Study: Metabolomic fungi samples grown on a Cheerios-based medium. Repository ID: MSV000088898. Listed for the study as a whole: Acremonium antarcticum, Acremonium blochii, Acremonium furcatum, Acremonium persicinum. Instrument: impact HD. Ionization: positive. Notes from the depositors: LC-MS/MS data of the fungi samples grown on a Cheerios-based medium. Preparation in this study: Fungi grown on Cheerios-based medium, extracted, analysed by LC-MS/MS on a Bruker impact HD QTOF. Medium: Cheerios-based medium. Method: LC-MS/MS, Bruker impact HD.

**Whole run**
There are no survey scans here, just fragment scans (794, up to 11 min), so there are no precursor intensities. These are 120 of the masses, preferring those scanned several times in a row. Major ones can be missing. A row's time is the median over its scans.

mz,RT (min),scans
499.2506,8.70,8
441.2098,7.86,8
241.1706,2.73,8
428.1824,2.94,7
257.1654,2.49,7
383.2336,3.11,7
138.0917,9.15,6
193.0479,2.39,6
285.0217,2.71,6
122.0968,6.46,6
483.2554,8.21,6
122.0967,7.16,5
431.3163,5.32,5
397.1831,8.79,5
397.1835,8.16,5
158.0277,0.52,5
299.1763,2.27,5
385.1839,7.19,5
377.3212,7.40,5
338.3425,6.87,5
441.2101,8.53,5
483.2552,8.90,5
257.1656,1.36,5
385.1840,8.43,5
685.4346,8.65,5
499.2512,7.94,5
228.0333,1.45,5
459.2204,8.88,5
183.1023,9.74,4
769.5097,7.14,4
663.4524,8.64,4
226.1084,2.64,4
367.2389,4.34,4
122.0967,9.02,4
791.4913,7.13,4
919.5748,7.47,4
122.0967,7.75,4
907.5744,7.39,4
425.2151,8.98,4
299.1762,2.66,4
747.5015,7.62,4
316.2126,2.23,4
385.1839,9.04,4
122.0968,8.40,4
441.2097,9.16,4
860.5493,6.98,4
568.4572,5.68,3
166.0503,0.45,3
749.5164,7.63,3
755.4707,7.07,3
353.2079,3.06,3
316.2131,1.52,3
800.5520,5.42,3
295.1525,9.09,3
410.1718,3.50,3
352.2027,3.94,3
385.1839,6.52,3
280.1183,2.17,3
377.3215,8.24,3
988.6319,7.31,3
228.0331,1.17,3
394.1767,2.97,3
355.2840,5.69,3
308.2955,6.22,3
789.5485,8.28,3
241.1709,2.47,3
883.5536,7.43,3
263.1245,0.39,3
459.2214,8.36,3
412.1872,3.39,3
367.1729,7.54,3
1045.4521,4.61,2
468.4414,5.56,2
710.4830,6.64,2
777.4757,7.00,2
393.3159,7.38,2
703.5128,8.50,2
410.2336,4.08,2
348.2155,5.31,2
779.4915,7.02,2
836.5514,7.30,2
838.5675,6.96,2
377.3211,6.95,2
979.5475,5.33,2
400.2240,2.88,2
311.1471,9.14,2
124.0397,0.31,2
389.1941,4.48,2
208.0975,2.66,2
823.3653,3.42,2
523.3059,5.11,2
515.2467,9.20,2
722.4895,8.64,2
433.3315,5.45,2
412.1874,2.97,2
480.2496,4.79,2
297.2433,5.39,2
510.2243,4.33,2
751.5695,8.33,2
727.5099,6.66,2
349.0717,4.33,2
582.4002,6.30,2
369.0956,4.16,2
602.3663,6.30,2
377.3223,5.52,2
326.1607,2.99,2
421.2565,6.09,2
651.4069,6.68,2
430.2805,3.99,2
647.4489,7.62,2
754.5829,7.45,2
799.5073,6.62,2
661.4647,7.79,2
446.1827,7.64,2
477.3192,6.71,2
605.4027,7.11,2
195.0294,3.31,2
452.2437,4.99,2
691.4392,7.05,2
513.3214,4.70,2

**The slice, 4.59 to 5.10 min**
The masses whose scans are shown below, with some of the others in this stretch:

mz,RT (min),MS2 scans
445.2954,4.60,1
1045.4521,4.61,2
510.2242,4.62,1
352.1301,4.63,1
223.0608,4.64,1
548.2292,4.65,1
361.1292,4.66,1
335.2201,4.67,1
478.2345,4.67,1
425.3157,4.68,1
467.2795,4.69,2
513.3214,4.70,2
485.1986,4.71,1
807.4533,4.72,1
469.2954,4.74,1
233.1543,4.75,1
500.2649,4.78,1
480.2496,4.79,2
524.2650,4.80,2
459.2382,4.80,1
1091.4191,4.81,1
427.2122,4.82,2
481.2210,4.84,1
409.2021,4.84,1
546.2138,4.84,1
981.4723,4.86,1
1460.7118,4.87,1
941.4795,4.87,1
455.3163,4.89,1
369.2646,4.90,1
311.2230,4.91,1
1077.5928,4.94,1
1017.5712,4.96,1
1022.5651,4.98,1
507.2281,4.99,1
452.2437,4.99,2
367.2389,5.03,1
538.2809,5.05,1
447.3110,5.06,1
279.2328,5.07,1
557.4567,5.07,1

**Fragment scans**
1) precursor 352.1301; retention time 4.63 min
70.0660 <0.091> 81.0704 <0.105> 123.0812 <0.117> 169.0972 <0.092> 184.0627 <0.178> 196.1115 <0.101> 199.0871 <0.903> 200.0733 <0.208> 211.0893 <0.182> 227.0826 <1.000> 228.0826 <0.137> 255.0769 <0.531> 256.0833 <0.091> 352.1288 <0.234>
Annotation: Tentative composition C19H18N3O4+. Confidence 0.57.
Fragment ions: 70.0660 C4H8N+; 81.0704 C6H9+; 199.0871 C12H11N2O+ (loss of C7H7NO3); 227.0826 C13H11N2O2+ (loss of C6H7NO2); 228.0826 C17H10N+ (loss of C2H8N2O4); 255.0769 C14H11N2O3+ (loss of C5H7NO); 352.1288 precursor

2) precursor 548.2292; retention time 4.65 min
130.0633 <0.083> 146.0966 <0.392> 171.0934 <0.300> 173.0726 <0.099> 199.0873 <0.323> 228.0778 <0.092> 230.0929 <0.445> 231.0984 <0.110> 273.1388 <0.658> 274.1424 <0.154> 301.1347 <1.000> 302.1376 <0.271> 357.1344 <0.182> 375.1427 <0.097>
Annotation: Fragments with one fitting formula: 146.0966 C10H12N+.

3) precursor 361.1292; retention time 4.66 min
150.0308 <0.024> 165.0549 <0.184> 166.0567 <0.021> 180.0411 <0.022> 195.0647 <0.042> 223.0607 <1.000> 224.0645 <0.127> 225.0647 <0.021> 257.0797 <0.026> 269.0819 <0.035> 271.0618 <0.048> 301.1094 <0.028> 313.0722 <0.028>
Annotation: Likely formula C19H20O7 ([M+H]+, ion C19H21O7+). Confidence 0.79.
Fragment ions: 165.0549 C9H9O3+ (loss of C10H12O4); 223.0607 C11H11O5+ (loss of C8H10O2); 271.0618 C15H11O5+ (loss of C4H10O2)

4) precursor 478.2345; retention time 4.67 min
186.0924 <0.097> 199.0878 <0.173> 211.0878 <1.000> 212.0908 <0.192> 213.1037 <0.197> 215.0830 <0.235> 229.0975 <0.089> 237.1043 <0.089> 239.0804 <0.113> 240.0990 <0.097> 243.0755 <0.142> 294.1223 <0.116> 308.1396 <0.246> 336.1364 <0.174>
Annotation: Tentative composition C27H32N3O5+. Confidence 0.58.
Fragment ions: 186.0924 C12H12NO+; 199.0878 C12H11N2O+; 211.0878 C13H11N2O+; 213.1037 C13H13N2O+; 215.0830 C12H11N2O2+; 229.0975 C13H13N2O2+; 239.0804 C11H13NO5+•; 240.0990 C10H14N3O4+; 294.1223 C14H18N2O5+•; 308.1396 C18H18N3O2+ (loss of C9H14O3); 336.1364 C19H18N3O3+ (loss of C8H14O2)

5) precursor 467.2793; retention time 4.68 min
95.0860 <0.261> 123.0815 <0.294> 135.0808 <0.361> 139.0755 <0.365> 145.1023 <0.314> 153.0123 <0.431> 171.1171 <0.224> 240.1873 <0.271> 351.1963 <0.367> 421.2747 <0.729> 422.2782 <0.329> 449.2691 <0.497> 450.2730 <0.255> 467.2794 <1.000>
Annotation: Tentative composition C29H39O5+. Confidence 0.80.
Fragment ions: 95.0860 C7H11+; 135.0808 C9H11O+; 139.0755 C8H11O2+; 145.1023 C11H13+; 171.1171 C13H15+; 240.1873 C18H24+•; 351.1963 C23H27O3+ (loss of C6H12O2); 421.2747 C28H37O3+ (loss of CH2O2); 449.2691 C29H37O4+ (loss of H2O); 467.2794 precursor

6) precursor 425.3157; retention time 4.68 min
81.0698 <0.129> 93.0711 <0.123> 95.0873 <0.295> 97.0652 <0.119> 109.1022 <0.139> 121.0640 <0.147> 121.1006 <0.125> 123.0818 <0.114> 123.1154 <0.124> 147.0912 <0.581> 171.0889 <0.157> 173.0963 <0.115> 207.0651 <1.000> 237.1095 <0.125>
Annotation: Fragments with one fitting formula: 109.1022 C8H13+, 97.0652 C6H9O+, 81.0698 C6H9+.

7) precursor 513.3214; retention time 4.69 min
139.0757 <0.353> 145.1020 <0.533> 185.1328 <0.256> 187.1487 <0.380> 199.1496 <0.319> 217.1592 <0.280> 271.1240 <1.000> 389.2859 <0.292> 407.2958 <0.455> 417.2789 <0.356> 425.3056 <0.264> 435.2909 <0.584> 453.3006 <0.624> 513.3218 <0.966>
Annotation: Tentative composition C31H45O6+. Confidence 0.70.
Fragment ions: 139.0757 C8H11O2+; 145.1020 C11H13+; 185.1328 C14H17+; 187.1487 C14H19+; 199.1496 C15H19+; 217.1592 C15H21O+; 389.2859 C28H37O+ (loss of C3H8O5); 407.2958 C28H39O2+ (loss of C3H6O4); 417.2789 C29H37O2+; 425.3056 C28H41O3+ (loss of C3H4O3); 435.2909 C29H39O3+ (loss of C2H6O3); 453.3006 C29H41O4+ (loss of C2H4O2); 513.3218 precursor

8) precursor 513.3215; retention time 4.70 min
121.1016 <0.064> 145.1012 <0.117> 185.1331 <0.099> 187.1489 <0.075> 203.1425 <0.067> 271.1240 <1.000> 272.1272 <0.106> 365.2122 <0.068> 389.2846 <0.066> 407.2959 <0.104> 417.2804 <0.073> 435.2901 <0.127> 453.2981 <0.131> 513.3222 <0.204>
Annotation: Tentative composition C31H45O6+. Some main peaks are unassigned, so the spectrum may be mixed.

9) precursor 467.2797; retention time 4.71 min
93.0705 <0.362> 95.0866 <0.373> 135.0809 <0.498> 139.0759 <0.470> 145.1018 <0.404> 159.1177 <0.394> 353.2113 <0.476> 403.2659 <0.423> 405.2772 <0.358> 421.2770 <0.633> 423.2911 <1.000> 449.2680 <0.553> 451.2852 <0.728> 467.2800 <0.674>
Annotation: Tentative composition C29H39O5+. Confidence 0.90.
Fragment ions: 93.0705 C7H9+; 95.0866 C7H11+; 135.0809 C9H11O+; 139.0759 C8H11O2+; 145.1018 C11H13+; 159.1177 C12H15+; 353.2113 C23H29O3+ (loss of C6H10O2); 403.2659 C28H35O2+ (loss of CH2O2 + H2O); 421.2770 C28H37O3+ (loss of CH2O2); 423.2911 C28H39O3+ (loss of CO2); 467.2800 precursor

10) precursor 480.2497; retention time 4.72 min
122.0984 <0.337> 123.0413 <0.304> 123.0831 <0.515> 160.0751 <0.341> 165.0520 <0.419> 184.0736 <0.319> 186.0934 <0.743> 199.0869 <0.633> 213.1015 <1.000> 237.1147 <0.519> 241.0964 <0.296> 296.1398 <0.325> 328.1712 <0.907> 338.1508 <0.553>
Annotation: Unassigned.

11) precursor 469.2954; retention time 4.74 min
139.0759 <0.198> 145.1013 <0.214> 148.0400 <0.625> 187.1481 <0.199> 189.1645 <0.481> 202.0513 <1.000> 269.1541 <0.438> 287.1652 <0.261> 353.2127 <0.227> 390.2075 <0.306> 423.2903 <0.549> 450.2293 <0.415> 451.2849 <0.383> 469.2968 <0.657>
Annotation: Composition C29H41O5+; not identified further. Confidence 0.92.
Fragment ions: 139.0759 C8H11O2+; 145.1013 C11H13+; 187.1481 C14H19+; 189.1645 C14H21+; 269.1541 C18H21O2+; 287.1652 C18H23O3+ (loss of C11H18O2); 353.2127 C23H29O3+ (loss of C6H12O2); 423.2903 C28H39O3+ (loss of CH2O2); 451.2849 C29H39O4+ (loss of H2O); 469.2968 precursor

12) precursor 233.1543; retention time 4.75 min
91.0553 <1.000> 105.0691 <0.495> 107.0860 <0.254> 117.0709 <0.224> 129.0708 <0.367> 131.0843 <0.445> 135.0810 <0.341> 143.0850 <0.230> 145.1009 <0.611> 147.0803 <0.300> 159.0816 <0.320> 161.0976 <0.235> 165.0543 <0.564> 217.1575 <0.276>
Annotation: Composition C15H21O2+; not identified further. Confidence 1.00.
Fragment ions: 91.0553 C7H7+ (loss of C8H14O2); 107.0860 C8H11+ (loss of C7H10O2); 117.0709 C9H9+ (loss of C6H12O2); 129.0708 C10H9+ (loss of C5H12O2); 135.0810 C9H11O+ (loss of C6H10O); 145.1009 C11H13+ (loss of C4H8O2); 147.0803 C10H11O+ (loss of C5H10O); 159.0816 C11H11O+ (loss of C4H10O); 161.0976 C11H13O+ (loss of C4H8O)

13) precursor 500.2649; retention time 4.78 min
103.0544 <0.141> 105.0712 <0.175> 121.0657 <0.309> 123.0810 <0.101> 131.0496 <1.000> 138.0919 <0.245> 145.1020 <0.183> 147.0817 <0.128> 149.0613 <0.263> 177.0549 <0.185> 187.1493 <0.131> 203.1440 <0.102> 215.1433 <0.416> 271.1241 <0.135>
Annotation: Tentative composition C28H38NO7+. Confidence 0.56.
Fragment ions: 103.0544 C8H7+; 105.0712 C8H9+; 121.0657 C8H9O+; 131.0496 C9H7O+; 145.1020 C11H13+; 147.0817 C10H11O+; 177.0549 C10H9O3+; 187.1493 C14H19+; 203.1440 C14H19O+; 215.1433 C15H19O+

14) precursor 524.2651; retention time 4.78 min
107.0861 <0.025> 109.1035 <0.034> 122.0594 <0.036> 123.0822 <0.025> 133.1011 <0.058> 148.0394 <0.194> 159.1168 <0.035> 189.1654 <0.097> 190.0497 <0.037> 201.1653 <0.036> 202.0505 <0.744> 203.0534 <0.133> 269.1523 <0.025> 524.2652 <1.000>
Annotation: [M+H]+ of C30H37NO7; a weak lead is Pyripyropene R, CCC(=O)OC1CCC2(C)C3Cc4c(cc(-c5cccnc5)oc4=O)OC3(C)CCC2C1(C)COC(C)=O or something close to it. Confidence 0.50. Class: Steroids and steroid derivatives.
Fragment ions: 133.1011 C10H13+; 148.0394 C8H6NO2+; 159.1168 C12H15+; 189.1654 C14H21+; 190.0497 C10H8NO3+; 201.1653 C15H21+; 202.0505 C11H8NO3+; 524.2652 precursor
Chance of each structure for C30H37NO7 [M+H]+: Pyripyropene R, CCC(=O)OC1CCC2(C)C3Cc4c(cc(-c5cccnc5)oc4=O)OC3(C)CCC2C1(C)COC(C)=O, p=24%; Pyripyropene P, CCC(=O)OCC1(C)C(OC(C)=O)CCC2(C)C3Cc4c(cc(-c5cccnc5)oc4=O)OC3(C)CCC12, p=10%; other, p=66%

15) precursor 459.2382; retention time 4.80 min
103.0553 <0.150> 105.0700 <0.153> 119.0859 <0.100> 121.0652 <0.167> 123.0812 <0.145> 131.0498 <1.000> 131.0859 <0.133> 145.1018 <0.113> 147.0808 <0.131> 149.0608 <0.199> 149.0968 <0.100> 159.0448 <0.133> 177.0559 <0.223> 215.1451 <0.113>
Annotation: C26H34O7, seen as [M+H]+. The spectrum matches Fumagillin, COC1C(OC(=O)C=CC=CC=CC=CC(=O)O)CCC2(CO2)C1C1(C)OC1CC=C(C)C (MSI level 2).
Fragment ions: 103.0553 C8H7+; 105.0700 C8H9+; 119.0859 C9H11+; 121.0652 C8H9O+; 131.0498 C9H7O+; 131.0859 C10H11+; 145.1018 C11H13+; 147.0808 C10H11O+; 149.0608 C9H9O2+; 149.0968 C10H13O+; 159.0448 C10H7O2+; 177.0559 C10H9O3+

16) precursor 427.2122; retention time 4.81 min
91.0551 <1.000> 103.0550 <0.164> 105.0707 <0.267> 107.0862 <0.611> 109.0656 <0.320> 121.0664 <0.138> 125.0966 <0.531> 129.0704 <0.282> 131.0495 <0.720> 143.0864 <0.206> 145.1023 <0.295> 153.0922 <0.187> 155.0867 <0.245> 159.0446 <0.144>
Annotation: Likely formula C25H30O6 ([M+H]+, ion C25H31O6+). Confidence 0.82.
Fragment ions: 91.0551 C7H7+; 103.0550 C8H7+; 105.0707 C8H9+; 107.0862 C8H11+; 109.0656 C7H9O+; 125.0966 C8H13O+; 129.0704 C10H9+; 131.0495 C9H7O+; 143.0864 C11H11+; 145.1023 C11H13+; 153.0922 C9H13O2+; 155.0867 C12H11+; 159.0446 C10H7O2+

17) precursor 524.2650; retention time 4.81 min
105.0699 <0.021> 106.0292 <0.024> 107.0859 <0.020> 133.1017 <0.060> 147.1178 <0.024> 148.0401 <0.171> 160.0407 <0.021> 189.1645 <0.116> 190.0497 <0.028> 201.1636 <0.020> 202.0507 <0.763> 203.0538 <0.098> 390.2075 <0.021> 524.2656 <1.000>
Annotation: [M+H]+ of C30H37NO7; a weak lead is Pyripyropene R, CCC(=O)OC1CCC2(C)C3Cc4c(cc(-c5cccnc5)oc4=O)OC3(C)CCC2C1(C)COC(C)=O or something close to it. Confidence 0.51.
Fragment ions: 133.1017 C10H13+; 148.0401 C8H6NO2+; 189.1645 C14H21+; 202.0507 C11H8NO3+; 524.2656 precursor
Chance of each structure for C30H37NO7 [M+H]+: Pyripyropene R, CCC(=O)OC1CCC2(C)C3Cc4c(cc(-c5cccnc5)oc4=O)OC3(C)CCC2C1(C)COC(C)=O, p=24%; Pyripyropene P, CCC(=O)OCC1(C)C(OC(C)=O)CCC2(C)C3Cc4c(cc(-c5cccnc5)oc4=O)OC3(C)CCC12, p=10%; other, p=66%

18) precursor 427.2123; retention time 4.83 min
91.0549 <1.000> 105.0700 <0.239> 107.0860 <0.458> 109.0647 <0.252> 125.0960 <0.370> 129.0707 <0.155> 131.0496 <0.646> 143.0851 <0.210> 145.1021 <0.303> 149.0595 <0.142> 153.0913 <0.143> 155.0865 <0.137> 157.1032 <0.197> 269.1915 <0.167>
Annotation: Likely formula C25H30O6 ([M+H]+, ion C25H31O6+). Confidence 0.82.
Fragment ions: 91.0549 C7H7+; 105.0700 C8H9+; 107.0860 C8H11+; 109.0647 C7H9O+; 125.0960 C8H13O+; 129.0707 C10H9+; 131.0496 C9H7O+; 143.0851 C11H11+; 145.1021 C11H13+; 149.0595 C9H9O2+; 153.0913 C9H13O2+; 155.0865 C12H11+; 269.1915 C19H25O+ (loss of C6H6O5)

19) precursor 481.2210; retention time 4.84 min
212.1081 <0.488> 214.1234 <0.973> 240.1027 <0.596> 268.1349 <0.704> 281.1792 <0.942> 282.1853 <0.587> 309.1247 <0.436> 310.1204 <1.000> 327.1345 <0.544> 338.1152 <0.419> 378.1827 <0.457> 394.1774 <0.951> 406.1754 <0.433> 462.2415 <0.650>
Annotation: Comes out with scan 15, and together they fit one molecule, C26H34O7, as [M+H]+ there and [M+Na]+ here. Going by this scan only: Tentative composition C28H33O7+. This scan alone may not settle the call. Some main peaks are unassigned, so the spectrum may be mixed.

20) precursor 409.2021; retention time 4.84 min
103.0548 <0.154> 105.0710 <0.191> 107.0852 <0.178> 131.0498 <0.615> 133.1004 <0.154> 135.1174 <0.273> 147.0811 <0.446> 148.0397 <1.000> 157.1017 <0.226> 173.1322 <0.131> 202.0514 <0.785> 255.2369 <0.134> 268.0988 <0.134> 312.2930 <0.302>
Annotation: Tentative composition C25H29O5+.

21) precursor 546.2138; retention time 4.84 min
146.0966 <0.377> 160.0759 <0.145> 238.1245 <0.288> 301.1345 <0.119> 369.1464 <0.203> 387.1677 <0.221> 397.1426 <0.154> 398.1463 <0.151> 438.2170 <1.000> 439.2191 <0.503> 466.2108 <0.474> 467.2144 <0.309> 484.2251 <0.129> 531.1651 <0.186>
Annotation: Fragments with one fitting formula: 146.0966 C10H12N+.

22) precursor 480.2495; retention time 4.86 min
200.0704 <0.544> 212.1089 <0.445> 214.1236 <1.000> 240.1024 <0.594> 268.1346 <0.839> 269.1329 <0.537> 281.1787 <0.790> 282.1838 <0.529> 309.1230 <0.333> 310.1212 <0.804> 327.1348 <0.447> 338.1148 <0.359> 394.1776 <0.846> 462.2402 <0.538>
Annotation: [M+H]+ of C27H33N3O5; a weak lead is Fumitremorgin B, COc1ccc2c3c(n(CC=C(C)C)c2c1)C(C=C(C)C)N1C(=O)C2CCCN2C(=O)C1(O)C3O or something close to it. Confidence 0.51. Class: Indoles and derivatives.
Fragment ions: 200.0704 C12H10NO2+; 214.1236 C14H16NO+; 240.1024 C15H14NO2+; 268.1346 C17H18NO2+; 269.1329 C21H17+; 281.1787 C19H23NO+•; 282.1838 C16H26O4+•; 309.1230 C18H17N2O3+ (loss of C9H17NO2); 327.1348 C18H19N2O4+ (loss of C9H15NO); 338.1148 C18H16N3O4+ (loss of C9H18O); 394.1776 C22H24N3O4+ (loss of C5H10O); 462.2402 C27H32N3O4+ (loss of H2O)
Chance of each structure for C27H33N3O5 [M+H]+: Fumitremorgin B, COc1ccc2c3c(n(CC=C(C)C)c2c1)C(C=C(C)C)N1C(=O)C2CCCN2C(=O)C1(O)C3O, p=39%; COc1ccc2c3c(n(C(C)=C(C)C)c2c1)C(C=C(C)C)N1C(=O)C2CCCN2C(=O)C1(O)C3O, p=6%; other, p=55%

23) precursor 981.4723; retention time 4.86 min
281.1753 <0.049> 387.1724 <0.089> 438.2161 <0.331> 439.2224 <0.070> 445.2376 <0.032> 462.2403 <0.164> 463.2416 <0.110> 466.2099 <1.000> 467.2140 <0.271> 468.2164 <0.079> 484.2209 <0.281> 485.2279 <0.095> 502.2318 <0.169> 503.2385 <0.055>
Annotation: Likely formula C27H33N3O5 ([2M+Na]+, ion C54H66N6NaO10+). Another ion of the same compound would help confirm this. Confidence 0.84.

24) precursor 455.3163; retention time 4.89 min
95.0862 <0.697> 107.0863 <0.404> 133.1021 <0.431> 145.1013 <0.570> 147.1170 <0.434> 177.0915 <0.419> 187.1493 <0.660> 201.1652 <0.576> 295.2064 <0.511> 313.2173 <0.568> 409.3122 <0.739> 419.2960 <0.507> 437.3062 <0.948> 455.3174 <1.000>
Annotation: Composition C29H43O4+; not identified further. Confidence 0.99.
Fragment ions: 95.0862 C7H11+; 107.0863 C8H11+; 133.1021 C10H13+; 145.1013 C11H13+; 147.1170 C11H15+; 177.0915 C11H13O2+; 187.1493 C14H19+; 201.1652 C15H21+; 295.2064 C21H27O+ (loss of C8H16O3); 313.2173 C21H29O2+ (loss of C8H14O2); 409.3122 C28H41O2+ (loss of CH2O2); 419.2960 C29H39O2+ (loss of 2 H2O); 437.3062 C29H41O3+ (loss of H2O); 455.3174 precursor

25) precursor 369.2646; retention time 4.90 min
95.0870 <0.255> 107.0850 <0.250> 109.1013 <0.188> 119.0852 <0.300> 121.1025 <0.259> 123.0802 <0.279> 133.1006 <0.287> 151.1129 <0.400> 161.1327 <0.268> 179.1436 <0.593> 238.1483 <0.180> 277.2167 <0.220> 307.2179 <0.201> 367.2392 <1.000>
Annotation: Composition C21H37O5+; not identified further. Confidence 0.97.
Fragment ions: 107.0850 C8H11+; 109.1013 C8H13+; 119.0852 C9H11+; 121.1025 C9H13+; 151.1129 C10H15O+; 161.1327 C12H17+; 179.1436 C12H19O+ (loss of C9H18O4); 277.2167 C18H29O2+ (loss of C3H8O3)
Chance of each structure for C21H36O5 [M+H]+: Beta-Cortol, CC12CCC(O)CC1CCC1C2C(O)CC2(C)C1CCC2(O)C(O)CO, p=26%; CC12CCC(O)CC1C(O)CC1C2CCC2(C)C1CCC2(O)C(O)CO, p=6%; other, p=68%

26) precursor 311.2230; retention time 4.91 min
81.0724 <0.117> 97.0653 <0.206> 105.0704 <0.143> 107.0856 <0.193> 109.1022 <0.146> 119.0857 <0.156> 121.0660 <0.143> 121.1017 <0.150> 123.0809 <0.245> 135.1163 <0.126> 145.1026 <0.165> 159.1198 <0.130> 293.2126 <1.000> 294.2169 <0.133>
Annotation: Composition C18H31O4+; not identified further. Confidence 0.99.
Fragment ions: 97.0653 C6H9O+; 105.0704 C8H9+; 107.0856 C8H11+; 109.1022 C8H13+; 119.0857 C9H11+ (loss of C9H20O4); 121.0660 C8H9O+ (loss of C10H22O3); 121.1017 C9H13+ (loss of C9H18O4); 145.1026 C11H13+; 293.2126 C18H29O3+ (loss of H2O)

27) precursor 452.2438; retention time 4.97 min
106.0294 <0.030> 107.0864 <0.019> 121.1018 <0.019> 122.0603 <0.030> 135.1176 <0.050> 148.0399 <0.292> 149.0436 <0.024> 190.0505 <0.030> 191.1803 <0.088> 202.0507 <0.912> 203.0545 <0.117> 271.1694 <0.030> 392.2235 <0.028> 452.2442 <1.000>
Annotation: [M+H]+ of C27H33NO5; best candidate, uncertain: GERI-BP001, CC(=O)OC1CCC2(C)C3Cc4c(cc(-c5cccnc5)oc4=O)OC3(C)CCC2C1(C)C. Confidence 0.64. Class: Naphthopyrans.
Fragment ions: 135.1176 C10H15+; 148.0399 C8H6NO2+; 191.1803 C14H23+; 202.0507 C11H8NO3+; 452.2442 precursor
Chance of each structure for C27H33NO5 [M+H]+: GERI-BP001, CC(=O)OC1CCC2(C)C3Cc4c(cc(-c5cccnc5)oc4=O)OC3(C)CCC2C1(C)C, p=64%; COC(=O)C1CCC2(C)C3Cc4c(cc(-c5cccnc5)oc4=O)OC3(C)CCC2C1(C)C, p=4%; other, p=32%

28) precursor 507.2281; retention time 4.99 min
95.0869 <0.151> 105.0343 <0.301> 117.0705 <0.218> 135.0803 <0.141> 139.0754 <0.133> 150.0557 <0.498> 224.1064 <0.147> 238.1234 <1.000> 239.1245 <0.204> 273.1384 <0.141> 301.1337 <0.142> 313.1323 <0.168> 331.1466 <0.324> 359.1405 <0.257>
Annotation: [M+H]+ of C32H30N2O4, probably Asperphenamate, O=C(NC(COC(=O)C(Cc1ccccc1)NC(=O)c1ccccc1)Cc1ccccc1)c1ccccc1. Confidence 0.82.
Fragment ions: 105.0343 C7H5O+ benzoyl; 117.0705 C9H9+; 135.0803 C9H11O+; 139.0754 C8H11O2+; 150.0557 C8H8NO2+; 238.1234 C16H16NO+; 273.1384 C19H17N2+; 301.1337 C20H17N2O+; 313.1323 C18H19NO4+•; 331.1466 C21H19N2O2+ (loss of C11H12O2); 359.1405 C22H19N2O3+ (loss of C10H12O)
Chance of each structure for C32H30N2O4 [M+H]+: Asperphenamate, O=C(NC(COC(=O)C(Cc1ccccc1)NC(=O)c1ccccc1)Cc1ccccc1)c1ccccc1, p=82%; other, p=18%

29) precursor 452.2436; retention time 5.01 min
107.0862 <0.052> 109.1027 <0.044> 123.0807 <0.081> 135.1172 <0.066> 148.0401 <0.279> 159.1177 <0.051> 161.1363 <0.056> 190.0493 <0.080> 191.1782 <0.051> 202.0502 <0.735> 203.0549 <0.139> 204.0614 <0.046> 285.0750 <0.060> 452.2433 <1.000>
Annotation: Fragments with one fitting formula: 159.1177 C12H15+, 135.1172 C10H15+, 107.0862 C8H11+.

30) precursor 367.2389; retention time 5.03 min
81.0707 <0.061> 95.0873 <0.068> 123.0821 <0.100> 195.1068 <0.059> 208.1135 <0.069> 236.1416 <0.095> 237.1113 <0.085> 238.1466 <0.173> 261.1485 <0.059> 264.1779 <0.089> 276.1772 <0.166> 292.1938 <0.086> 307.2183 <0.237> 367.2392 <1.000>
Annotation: [M+H]+ of C23H30N2O2; best candidate, uncertain: Fumigaclavine C, C=CC(C)(C)c1[nH]c2cccc3c2c1CC1C3C(OC(C)=O)C(C)CN1C.

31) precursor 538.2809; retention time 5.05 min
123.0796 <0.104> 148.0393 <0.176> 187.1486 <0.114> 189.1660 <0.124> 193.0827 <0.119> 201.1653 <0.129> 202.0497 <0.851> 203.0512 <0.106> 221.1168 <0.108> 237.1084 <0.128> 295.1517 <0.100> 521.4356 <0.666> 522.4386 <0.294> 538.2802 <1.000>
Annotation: No confident match or formula.

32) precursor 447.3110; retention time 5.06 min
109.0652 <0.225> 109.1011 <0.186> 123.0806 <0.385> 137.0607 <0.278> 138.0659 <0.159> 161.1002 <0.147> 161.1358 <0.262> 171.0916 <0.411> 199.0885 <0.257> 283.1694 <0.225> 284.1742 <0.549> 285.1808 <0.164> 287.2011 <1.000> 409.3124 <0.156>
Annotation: Tentative composition C27H43O5+. Some main peaks are unassigned, so the spectrum may be mixed.

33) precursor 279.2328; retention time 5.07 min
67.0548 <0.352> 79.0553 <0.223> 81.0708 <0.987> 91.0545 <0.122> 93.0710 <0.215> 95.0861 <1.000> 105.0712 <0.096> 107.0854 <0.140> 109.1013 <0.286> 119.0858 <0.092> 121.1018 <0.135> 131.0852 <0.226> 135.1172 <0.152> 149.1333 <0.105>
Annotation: Composition C18H31O2+; not identified further. Confidence 1.00. Class: Fatty Acyls.
Fragment ions: 67.0548 C5H7+; 79.0553 C6H7+; 81.0708 C6H9+ (loss of C12H22O2); 91.0545 C7H7+ (loss of C11H24O2); 93.0710 C7H9+ (loss of C11H22O2); 95.0861 C7H11+ (loss of C11H20O2); 105.0712 C8H9+ (loss of C10H22O2); 107.0854 C8H11+ (loss of C10H20O2); 109.1013 C8H13+ (loss of C10H18O2); 119.0858 C9H11+ (loss of C9H20O2); 121.1018 C9H13+ (loss of C9H18O2); 131.0852 C10H11+; 135.1172 C10H15+ (loss of C8H16O2); 149.1333 C11H17+ (loss of C7H14O2)

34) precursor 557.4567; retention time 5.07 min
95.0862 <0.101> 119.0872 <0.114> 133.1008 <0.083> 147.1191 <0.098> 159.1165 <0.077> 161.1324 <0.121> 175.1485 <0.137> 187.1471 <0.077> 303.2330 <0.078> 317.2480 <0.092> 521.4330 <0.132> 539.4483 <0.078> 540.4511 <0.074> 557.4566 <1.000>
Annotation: Tentative composition C36H61O4+. Confidence 0.81.
Fragment ions: 95.0862 C7H11+; 133.1008 C10H13+; 159.1165 C12H15+; 161.1324 C12H17+; 175.1485 C13H19+; 303.2330 C20H31O2+; 317.2480 C21H33O2+; 539.4483 C36H59O3+ (loss of H2O); 557.4566 precursor

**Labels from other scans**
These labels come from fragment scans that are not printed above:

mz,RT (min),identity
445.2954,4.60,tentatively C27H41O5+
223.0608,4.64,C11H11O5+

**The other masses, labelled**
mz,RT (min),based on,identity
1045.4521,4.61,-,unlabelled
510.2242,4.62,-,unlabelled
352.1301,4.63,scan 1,tentatively C19H18N3O4+
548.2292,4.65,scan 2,unlabelled
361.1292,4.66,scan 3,probably C19H20O7 [M+H]+
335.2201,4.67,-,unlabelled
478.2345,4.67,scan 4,tentatively C27H32N3O5+
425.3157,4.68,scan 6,unlabelled
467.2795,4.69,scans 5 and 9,tentatively C29H39O5+
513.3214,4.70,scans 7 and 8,tentatively C31H45O6+
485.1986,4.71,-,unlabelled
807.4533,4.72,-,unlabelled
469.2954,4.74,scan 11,C29H41O5+
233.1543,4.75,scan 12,C15H21O2+
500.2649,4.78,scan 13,tentatively C28H38NO7+
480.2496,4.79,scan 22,"tentatively Fumitremorgin B or an isomer, C27H33N3O5 [M+H]+"
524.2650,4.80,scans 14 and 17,"tentatively Pyripyropene R or an isomer, C30H37NO7 [M+H]+"
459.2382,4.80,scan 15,"putatively Fumagillin, C26H34O7 [M+H]+"
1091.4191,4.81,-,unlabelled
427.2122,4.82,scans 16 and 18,probably C25H30O6 [M+H]+
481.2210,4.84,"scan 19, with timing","tentatively C28H33O7+ (the spectrum may be mixed), though it may just be [M+Na]+ of the molecule that gives 459.2382 (putatively Fumagillin)"
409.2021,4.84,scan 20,tentatively C25H29O5+
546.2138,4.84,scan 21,unlabelled
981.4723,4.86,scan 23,probably C27H33N3O5 [2M+Na]+
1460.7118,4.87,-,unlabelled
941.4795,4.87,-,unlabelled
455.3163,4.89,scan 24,C29H43O4+
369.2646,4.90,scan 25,C21H37O5+
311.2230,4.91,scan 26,C18H31O4+
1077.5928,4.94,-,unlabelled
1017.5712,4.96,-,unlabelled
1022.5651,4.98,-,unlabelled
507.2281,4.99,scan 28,"likely Asperphenamate, C32H30N2O4 [M+H]+"
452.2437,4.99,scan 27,"tentatively GERI-BP001, C27H33NO5 [M+H]+"
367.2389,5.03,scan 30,"tentatively Fumigaclavine C, C23H30N2O2 [M+H]+"
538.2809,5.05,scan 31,unlabelled
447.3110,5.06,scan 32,tentatively C27H43O5+ (the spectrum may be mixed)
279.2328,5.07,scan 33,C18H31O2+
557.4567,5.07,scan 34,tentatively C36H61O4+